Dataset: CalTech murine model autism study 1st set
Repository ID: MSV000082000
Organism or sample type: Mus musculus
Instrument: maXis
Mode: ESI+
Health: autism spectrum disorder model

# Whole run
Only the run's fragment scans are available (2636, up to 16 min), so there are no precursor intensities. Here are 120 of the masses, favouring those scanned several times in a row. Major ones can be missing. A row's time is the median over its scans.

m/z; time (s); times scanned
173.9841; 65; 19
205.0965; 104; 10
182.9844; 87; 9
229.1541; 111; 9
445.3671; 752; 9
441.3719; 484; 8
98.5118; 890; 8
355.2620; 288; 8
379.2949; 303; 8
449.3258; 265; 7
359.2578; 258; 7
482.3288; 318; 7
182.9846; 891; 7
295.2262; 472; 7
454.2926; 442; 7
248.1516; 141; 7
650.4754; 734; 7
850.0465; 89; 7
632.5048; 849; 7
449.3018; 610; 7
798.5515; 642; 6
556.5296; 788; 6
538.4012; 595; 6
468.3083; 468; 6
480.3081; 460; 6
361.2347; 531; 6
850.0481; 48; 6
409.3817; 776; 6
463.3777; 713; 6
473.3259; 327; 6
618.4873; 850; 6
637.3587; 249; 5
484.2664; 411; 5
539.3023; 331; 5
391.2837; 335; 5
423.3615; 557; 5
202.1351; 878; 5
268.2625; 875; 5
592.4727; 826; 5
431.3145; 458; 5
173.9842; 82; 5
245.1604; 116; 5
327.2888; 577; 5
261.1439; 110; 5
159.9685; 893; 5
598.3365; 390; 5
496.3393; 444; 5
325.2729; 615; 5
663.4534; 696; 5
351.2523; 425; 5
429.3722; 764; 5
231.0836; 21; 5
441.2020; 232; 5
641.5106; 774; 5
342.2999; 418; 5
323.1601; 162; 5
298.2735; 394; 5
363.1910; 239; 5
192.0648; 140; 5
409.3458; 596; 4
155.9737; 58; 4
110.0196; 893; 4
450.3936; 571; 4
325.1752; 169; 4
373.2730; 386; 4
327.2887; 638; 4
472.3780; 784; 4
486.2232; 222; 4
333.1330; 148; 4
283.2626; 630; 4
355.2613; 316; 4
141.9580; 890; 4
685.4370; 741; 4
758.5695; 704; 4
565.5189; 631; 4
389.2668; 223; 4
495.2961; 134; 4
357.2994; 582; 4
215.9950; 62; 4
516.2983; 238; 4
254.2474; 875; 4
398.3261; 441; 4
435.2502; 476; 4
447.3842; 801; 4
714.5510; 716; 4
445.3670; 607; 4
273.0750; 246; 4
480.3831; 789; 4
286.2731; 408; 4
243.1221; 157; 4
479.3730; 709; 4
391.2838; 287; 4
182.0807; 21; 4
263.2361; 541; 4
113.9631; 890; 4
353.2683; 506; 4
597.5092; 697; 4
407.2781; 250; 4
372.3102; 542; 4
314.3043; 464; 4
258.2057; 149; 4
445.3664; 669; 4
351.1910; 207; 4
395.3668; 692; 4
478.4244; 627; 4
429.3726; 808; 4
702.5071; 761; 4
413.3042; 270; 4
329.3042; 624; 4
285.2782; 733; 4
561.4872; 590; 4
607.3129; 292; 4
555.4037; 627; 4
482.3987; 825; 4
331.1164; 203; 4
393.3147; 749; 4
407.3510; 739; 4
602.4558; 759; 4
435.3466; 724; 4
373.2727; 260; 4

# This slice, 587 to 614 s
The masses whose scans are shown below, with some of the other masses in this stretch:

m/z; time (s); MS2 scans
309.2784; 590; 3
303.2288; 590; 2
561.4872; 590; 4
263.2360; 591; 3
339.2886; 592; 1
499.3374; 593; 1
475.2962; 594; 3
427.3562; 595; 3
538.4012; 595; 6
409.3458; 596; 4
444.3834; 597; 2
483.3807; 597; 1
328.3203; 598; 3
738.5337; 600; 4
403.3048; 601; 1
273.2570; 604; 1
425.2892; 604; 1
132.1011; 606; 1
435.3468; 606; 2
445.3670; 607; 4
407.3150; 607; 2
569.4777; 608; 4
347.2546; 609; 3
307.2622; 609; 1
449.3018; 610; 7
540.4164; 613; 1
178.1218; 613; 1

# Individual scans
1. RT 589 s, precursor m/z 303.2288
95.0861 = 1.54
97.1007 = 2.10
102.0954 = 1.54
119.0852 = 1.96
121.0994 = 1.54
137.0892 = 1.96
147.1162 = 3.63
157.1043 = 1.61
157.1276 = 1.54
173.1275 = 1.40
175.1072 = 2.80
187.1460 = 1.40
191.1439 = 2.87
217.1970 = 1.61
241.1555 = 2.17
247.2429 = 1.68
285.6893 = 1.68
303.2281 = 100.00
Tentatively the lipid FA 18:2 (C18H32O2, [M+Na]+).

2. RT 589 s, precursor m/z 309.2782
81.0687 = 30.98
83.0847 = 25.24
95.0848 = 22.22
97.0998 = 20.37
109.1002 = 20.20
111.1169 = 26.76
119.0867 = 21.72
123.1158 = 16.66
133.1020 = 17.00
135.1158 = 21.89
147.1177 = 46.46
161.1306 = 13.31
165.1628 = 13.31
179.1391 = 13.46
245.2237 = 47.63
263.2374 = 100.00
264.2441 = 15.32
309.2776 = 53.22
Likely formula C20H36O2 ([M+H]+, ion C20H37O2+). Estimated probability 0.94. Likely class: Fatty Acyls.
Assigned peaks: 81.0687 C6H9+ | 83.0847 C6H11+ | 95.0848 C7H11+ | 109.1002 C8H13+ | 111.1169 C8H15+ | 123.1158 C9H15+ | 135.1158 C10H15+ | 165.1628 C12H21+ | 263.2374 C18H31O+ (loss of C2H6O) | 309.2776 C20H37O2+ precursor

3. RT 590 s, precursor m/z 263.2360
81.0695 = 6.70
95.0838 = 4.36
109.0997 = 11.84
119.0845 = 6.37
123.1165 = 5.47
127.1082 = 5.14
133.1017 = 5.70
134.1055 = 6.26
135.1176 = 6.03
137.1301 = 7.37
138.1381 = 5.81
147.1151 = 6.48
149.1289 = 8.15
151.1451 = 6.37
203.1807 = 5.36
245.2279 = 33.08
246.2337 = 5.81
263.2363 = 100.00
Ion formula C18H31O+; adduct and structure open. May be an in-source fragment.

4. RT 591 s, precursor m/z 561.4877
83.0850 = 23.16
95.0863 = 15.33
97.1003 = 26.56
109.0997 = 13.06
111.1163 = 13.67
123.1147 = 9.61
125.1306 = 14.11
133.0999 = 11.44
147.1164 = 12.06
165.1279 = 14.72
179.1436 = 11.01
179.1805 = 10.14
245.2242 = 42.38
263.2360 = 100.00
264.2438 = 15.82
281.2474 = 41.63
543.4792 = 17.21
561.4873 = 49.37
Elutes with scan 1, and together they fit one molecule, C18H32O2, as [M+Na]+ there and [2M+H]+ here. That would make the ion C36H65O4+.
Assigned peaks: 83.0850 C6H11+ | 97.1003 C7H13+ | 111.1163 C8H15+ | 133.0999 C10H13+ | 147.1164 C11H15+ | 263.2360 C18H31O+ | 281.2474 C18H33O2+ | 561.4873 C36H65O4+ precursor

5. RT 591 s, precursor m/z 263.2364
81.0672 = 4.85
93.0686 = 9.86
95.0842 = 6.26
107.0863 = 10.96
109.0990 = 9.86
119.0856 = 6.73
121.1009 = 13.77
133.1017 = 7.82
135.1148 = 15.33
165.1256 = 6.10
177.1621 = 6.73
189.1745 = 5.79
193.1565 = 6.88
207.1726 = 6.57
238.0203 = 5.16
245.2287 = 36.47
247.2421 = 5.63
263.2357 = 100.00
Ion formula C18H31O+; adduct and structure open. May be an in-source fragment.

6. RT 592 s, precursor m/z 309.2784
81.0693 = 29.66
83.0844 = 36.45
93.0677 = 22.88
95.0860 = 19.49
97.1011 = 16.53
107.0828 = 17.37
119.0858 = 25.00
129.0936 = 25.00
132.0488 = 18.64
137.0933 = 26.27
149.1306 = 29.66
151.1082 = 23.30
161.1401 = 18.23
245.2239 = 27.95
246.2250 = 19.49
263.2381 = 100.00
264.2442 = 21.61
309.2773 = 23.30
Ion formula C20H37O2+; adduct and structure open. Much of the strong signal is not assigned to this ion.

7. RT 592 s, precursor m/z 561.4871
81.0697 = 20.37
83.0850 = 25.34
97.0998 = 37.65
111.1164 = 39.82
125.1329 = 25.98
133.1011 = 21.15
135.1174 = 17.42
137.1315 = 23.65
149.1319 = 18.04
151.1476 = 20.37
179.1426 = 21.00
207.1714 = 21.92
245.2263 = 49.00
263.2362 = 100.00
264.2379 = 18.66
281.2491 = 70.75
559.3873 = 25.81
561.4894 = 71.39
Comes out with scan 1, and together they fit one molecule, C18H32O2, as [M+Na]+ there and [2M+H]+ here. Without that clue: Possibly a dimer of the ion at 281.2491. By mass alone: 151.1476 C11H19+, 149.1319 C11H17+, 137.1315 C10H17+, 133.1011 C10H13+, 111.1164 C8H15+, 83.0850 C6H11+, 81.0697 C6H9+.

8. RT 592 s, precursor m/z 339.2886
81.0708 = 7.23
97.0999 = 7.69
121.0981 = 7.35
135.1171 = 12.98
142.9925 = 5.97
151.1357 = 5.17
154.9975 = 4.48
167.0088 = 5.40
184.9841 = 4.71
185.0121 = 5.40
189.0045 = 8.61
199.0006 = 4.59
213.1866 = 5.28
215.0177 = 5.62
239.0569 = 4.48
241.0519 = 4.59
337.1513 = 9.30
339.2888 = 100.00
Tentative composition C21H39O3+. May be an in-source fragment.

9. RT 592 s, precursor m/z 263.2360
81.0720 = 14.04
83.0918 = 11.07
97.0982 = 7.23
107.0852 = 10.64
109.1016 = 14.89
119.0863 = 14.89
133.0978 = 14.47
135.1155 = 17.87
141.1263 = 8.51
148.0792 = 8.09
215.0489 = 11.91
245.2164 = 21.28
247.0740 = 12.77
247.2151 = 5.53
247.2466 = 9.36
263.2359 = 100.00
Ion formula C18H31O+; adduct and structure open. A better scan would help confirm this.

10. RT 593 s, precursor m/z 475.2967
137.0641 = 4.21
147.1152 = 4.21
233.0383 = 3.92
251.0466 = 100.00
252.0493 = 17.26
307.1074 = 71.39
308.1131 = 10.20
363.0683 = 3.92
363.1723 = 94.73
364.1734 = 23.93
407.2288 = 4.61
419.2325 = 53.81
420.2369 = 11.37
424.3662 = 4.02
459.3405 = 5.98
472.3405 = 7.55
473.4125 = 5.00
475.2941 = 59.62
Likely formula C28H43O4P ([M+H]+, ion C28H44O4P+). Estimated probability 0.87. Likely class: Organic phosphoric acids and derivatives.
Assigned peaks: 251.0466 C12H12O4P+ | 307.1074 C16H20O4P+ | 363.1723 C20H28O4P+ | 419.2325 C24H36O4P+ (loss of C4H8) | 475.2941 C28H44O4P+ precursor

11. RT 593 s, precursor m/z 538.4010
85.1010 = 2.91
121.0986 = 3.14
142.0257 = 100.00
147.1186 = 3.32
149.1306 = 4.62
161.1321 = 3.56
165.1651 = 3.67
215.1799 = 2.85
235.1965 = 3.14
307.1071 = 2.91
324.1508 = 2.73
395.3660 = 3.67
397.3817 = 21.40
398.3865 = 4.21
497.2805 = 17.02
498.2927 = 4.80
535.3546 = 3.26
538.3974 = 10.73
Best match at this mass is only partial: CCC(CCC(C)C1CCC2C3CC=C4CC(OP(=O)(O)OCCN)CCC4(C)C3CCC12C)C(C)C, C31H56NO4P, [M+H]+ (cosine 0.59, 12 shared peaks). Losses from the precursor: C2H8NO4P to 397.3817.

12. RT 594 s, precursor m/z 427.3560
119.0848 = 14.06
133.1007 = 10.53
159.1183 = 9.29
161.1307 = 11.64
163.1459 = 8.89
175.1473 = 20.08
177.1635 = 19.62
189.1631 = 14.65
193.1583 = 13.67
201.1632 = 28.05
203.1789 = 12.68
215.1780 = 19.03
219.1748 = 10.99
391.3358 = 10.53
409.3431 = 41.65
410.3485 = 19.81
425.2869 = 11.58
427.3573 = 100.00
Likely formula C29H46O2 ([M+H]+, ion C29H47O2+). Estimated probability 0.79.
Assigned peaks: 119.0848 C9H11+ | 133.1007 C10H13+ | 175.1473 C13H19+ | 177.1635 C13H21+ | 189.1631 C14H21+ | 193.1583 C13H21O+ | 201.1632 C15H21+ | 203.1789 C15H23+ | 215.1780 C16H23+ | 391.3358 C29H43+ (loss of 2 H2O) | 427.3573 C29H47O2+ precursor

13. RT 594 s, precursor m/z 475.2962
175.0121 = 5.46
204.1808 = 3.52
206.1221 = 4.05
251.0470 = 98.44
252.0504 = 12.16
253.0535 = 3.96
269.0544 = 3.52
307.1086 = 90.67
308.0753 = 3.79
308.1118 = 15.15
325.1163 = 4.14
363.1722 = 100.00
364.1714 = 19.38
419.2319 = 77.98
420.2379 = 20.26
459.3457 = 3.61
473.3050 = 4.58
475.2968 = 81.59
Likely formula C28H43O4P ([M+H]+, ion C28H44O4P+). Estimated probability 0.88.
Assigned peaks: 251.0470 C12H12O4P+ | 307.1086 C16H20O4P+ | 363.1722 C20H28O4P+ | 419.2319 C24H36O4P+ (loss of C4H8) | 475.2968 C28H44O4P+ precursor

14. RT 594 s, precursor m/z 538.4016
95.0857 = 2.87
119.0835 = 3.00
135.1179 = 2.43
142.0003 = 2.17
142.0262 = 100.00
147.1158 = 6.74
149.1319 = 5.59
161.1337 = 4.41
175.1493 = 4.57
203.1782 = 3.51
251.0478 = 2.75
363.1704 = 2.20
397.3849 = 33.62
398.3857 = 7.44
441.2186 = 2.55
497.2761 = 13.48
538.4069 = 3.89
By mass alone: 149.1319 C11H17+, 147.1158 C11H15+.

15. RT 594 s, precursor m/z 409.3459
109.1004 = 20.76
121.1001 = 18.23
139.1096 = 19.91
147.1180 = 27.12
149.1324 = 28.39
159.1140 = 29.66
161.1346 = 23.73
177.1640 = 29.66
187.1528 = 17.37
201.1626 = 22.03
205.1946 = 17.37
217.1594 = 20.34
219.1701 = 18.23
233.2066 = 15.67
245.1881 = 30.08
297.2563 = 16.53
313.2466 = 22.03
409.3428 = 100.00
Tentative composition C29H45O+.

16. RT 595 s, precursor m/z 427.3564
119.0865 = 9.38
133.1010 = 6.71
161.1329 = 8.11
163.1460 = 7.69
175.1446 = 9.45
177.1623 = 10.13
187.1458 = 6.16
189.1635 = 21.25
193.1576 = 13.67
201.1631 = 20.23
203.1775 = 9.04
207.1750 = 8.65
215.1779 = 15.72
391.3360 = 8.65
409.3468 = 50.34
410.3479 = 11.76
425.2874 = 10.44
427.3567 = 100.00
Likely formula C29H46O2 ([M+H]+, ion C29H47O2+). Estimated probability 0.79.
Assigned peaks: 133.1010 C10H13+ | 161.1329 C12H17+ | 177.1623 C13H21+ | 189.1635 C14H21+ | 193.1576 C13H21O+ | 201.1631 C15H21+ | 215.1779 C16H23+ | 391.3360 C29H43+ (loss of 2 H2O) | 409.3468 C29H45O+ (loss of H2O) | 427.3567 C29H47O2+ precursor

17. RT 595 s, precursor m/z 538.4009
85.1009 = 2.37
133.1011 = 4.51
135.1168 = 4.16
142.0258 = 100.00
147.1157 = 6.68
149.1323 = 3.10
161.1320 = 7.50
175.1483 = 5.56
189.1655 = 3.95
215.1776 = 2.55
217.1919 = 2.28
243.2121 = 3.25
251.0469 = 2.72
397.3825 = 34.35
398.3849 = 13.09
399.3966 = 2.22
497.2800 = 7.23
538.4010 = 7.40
Likely formula C31H56NO4P ([M+H]+, ion C31H57NO4P+). Estimated probability 0.74. Likely class: Steroids and steroid derivatives.
Assigned peaks: 133.1011 C10H13+ | 135.1168 C10H15+ | 142.0258 C2H9NO4P+ | 147.1157 C11H15+ | 161.1320 C12H17+ | 175.1483 C13H19+ | 397.3825 C29H49+ | 538.4010 C31H57NO4P+ precursor

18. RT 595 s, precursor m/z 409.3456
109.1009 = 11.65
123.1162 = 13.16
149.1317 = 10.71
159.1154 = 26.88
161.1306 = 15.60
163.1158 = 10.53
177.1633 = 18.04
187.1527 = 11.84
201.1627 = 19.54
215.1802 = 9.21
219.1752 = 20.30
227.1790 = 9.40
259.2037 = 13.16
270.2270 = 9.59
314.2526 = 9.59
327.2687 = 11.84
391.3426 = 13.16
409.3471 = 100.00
By mass alone: 149.1317 C11H17+, 123.1162 C9H15+, 109.1009 C8H13+.

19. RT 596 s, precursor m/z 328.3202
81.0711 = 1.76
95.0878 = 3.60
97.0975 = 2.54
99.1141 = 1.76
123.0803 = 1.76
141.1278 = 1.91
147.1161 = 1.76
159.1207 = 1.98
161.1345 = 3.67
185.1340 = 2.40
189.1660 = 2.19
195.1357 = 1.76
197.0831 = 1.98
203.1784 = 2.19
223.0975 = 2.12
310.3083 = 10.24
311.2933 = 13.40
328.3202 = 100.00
Tentatively NAE 18:0, CCCCCCCCCCCCCCCCCC(=O)NCCO or a related isomer (C20H41NO2, [M+H]+).

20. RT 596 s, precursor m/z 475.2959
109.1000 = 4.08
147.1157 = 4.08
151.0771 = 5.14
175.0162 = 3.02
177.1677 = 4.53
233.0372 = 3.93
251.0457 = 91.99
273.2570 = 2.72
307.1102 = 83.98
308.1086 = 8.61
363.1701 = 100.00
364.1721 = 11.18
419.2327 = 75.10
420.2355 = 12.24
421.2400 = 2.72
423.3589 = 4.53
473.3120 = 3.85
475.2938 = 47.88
Likely formula C28H43O4P ([M+H]+, ion C28H44O4P+). Estimated probability 0.88. Likely class: Organic phosphoric acids and derivatives.
Assigned peaks: 109.1000 C8H13+ | 147.1157 C11H15+ | 251.0457 C12H12O4P+ | 363.1701 C20H28O4P+ | 419.2327 C24H36O4P+ (loss of C4H8) | 475.2938 C28H44O4P+ precursor

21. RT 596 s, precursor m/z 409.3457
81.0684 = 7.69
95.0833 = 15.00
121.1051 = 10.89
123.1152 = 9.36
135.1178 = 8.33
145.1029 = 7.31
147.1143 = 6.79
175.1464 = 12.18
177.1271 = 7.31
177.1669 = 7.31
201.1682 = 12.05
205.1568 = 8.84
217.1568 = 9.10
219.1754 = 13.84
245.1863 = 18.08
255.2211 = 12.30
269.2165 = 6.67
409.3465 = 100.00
Tentative composition C29H45O+. A better scan would help confirm this.

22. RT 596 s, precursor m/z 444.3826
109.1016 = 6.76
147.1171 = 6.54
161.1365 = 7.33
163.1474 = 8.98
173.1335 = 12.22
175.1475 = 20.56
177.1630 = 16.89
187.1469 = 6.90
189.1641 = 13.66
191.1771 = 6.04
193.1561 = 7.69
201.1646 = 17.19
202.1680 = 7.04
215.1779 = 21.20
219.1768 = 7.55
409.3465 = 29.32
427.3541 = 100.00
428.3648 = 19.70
Likely formula C29H46O2 ([M+NH4]+, ion C29H50NO2+). Estimated probability 0.84.
Assigned peaks: 109.1016 C8H13+ | 147.1171 C11H15+ | 163.1474 C12H19+ | 175.1475 C13H19+ | 177.1630 C13H21+ | 187.1469 C14H19+ | 189.1641 C14H21+ | 215.1779 C16H23+ | 409.3465 C29H45O+ (loss of H2O + NH3) | 427.3541 C29H47O2+ (loss of NH3) | 428.3648 C29H48O2+•

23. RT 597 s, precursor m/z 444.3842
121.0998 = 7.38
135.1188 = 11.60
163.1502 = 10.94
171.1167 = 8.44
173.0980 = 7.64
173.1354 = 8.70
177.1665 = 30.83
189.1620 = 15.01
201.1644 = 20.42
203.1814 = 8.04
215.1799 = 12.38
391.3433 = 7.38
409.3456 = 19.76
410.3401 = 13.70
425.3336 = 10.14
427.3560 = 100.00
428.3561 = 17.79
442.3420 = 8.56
Tentative composition C29H50NO2+. Estimated probability 0.53.
Assigned peaks: 121.0998 C9H13+ | 171.1167 C13H15+ | 409.3456 C29H45O+ (loss of H2O + NH3) | 410.3401 C28H44NO+ | 427.3560 C29H47O2+ (loss of NH3)

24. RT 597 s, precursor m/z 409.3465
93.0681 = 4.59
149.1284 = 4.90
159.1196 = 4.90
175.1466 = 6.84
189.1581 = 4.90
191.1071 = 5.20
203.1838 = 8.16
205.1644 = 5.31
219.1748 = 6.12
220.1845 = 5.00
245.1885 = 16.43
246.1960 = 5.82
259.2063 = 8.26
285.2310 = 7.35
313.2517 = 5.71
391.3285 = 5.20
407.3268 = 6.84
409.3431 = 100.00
Tentative composition C29H45O+. A better scan would help confirm this.

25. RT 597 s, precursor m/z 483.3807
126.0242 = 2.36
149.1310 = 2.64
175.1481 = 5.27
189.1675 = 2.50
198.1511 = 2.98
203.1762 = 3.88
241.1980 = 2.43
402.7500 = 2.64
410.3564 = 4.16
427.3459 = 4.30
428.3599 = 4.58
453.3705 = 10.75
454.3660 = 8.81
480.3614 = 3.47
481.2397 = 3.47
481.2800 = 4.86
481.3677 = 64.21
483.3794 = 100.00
Candidate ion formulas, none certain: C32H51O3+ 0.09. Losses from the precursor: CH2O to 453.3705.

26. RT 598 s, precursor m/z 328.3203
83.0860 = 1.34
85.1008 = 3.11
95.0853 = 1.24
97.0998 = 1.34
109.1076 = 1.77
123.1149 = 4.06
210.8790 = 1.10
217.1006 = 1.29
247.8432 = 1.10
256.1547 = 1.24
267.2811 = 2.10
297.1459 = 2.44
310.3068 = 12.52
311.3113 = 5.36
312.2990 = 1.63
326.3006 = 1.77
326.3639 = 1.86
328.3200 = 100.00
Ion formula C20H42NO2+; adduct and structure open.

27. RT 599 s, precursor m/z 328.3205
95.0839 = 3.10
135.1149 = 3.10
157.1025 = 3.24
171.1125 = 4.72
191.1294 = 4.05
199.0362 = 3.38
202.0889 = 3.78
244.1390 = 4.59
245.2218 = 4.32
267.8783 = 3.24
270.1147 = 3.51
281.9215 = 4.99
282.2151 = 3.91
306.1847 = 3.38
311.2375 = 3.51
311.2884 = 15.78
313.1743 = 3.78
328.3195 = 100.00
Ion formula C20H42NO2+; adduct and structure open.

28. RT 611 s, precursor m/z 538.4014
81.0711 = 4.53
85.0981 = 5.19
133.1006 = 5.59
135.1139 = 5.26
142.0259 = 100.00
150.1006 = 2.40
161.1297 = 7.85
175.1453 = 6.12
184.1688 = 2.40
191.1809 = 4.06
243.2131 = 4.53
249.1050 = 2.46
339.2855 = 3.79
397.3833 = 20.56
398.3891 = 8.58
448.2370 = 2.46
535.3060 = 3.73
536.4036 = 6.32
[M+H]+ of C31H56NO4P; probably CCC(CCC(C)C1CCC2C3CC=C4CC(OP(=O)(O)OCCN)CCC4(C)C3CCC12C)C(C)C or a near isomer. Estimated probability 0.72. Likely class: Steroids and steroid derivatives. A better scan would help confirm this.
Assigned peaks: 133.1006 C10H13+ | 142.0259 C2H9NO4P+ | 397.3833 C29H49+
Chance of each structure for C31H56NO4P [M+H]+: CCC(CCC(C)C1CCC2C3CC=C4CC(OP(=O)(O)OCCN)CCC4(C)C3CCC12C)C(C)C (0.36) | none of these (0.64)

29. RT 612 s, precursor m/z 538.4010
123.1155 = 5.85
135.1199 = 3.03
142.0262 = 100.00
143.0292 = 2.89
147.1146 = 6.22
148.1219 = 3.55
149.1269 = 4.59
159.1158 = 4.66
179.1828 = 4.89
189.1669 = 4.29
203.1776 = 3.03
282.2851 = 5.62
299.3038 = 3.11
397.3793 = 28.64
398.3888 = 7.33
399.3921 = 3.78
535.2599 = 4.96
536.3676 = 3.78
Tentatively CCC(CCC(C)C1CCC2C3CC=C4CC(OP(=O)(O)OCCN)CCC4(C)C3CCC12C)C(C)C or a related isomer (C31H56NO4P, [M+H]+). A better scan would help confirm this. Estimated probability 0.69.
Assigned peaks: 123.1155 C9H15+ | 142.0262 C2H9NO4P+ | 159.1158 C12H15+
Chance of each structure for C31H56NO4P [M+H]+: CCC(CCC(C)C1CCC2C3CC=C4CC(OP(=O)(O)OCCN)CCC4(C)C3CCC12C)C(C)C (0.13) | none of these (0.87)

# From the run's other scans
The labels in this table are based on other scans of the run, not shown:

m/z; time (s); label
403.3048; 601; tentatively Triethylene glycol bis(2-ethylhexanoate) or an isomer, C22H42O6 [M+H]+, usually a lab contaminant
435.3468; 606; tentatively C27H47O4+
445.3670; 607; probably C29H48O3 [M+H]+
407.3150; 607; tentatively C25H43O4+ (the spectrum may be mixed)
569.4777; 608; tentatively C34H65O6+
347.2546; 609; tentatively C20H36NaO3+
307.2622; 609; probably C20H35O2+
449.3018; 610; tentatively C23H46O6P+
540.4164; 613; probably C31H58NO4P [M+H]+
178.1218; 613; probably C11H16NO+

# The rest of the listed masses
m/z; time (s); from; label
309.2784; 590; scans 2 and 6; probably C20H36O2 [M+H]+
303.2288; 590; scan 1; tentatively FA 18:2, C18H32O2 [M+Na]+
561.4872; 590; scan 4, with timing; probably [2M+H]+ of the molecule that gives 303.2288 (tentatively FA 18:2)
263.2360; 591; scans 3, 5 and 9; probably C18H31O+
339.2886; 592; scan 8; tentatively C21H39O3+
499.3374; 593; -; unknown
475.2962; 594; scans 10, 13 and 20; probably C28H43O4P [M+H]+
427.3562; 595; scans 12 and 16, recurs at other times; probably C29H46O2 [M+H]+ (perhaps background, or a peak's tail)
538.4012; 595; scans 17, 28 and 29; likely CCC(CCC(C)C1CCC2C3CC=C4CC(OP(=O)(O)OCCN)CCC4(C)C3CCC12C)C(C)C or an isomer, C31H56NO4P [M+H]+
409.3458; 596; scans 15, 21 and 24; tentatively C29H45O+
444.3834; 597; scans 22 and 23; probably C29H46O2 [M+NH4]+
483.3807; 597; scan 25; unknown
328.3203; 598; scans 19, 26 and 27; tentatively NAE 18:0 or an isomer, C20H41NO2 [M+H]+
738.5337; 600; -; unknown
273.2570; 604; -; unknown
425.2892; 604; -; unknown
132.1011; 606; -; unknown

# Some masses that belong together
- At 590 s, 2 masses probably come from one molecule, tentatively FA 18:2 (C18H32O2): 303.2288 [M+Na]+ and 561.4872 [2M+H]+.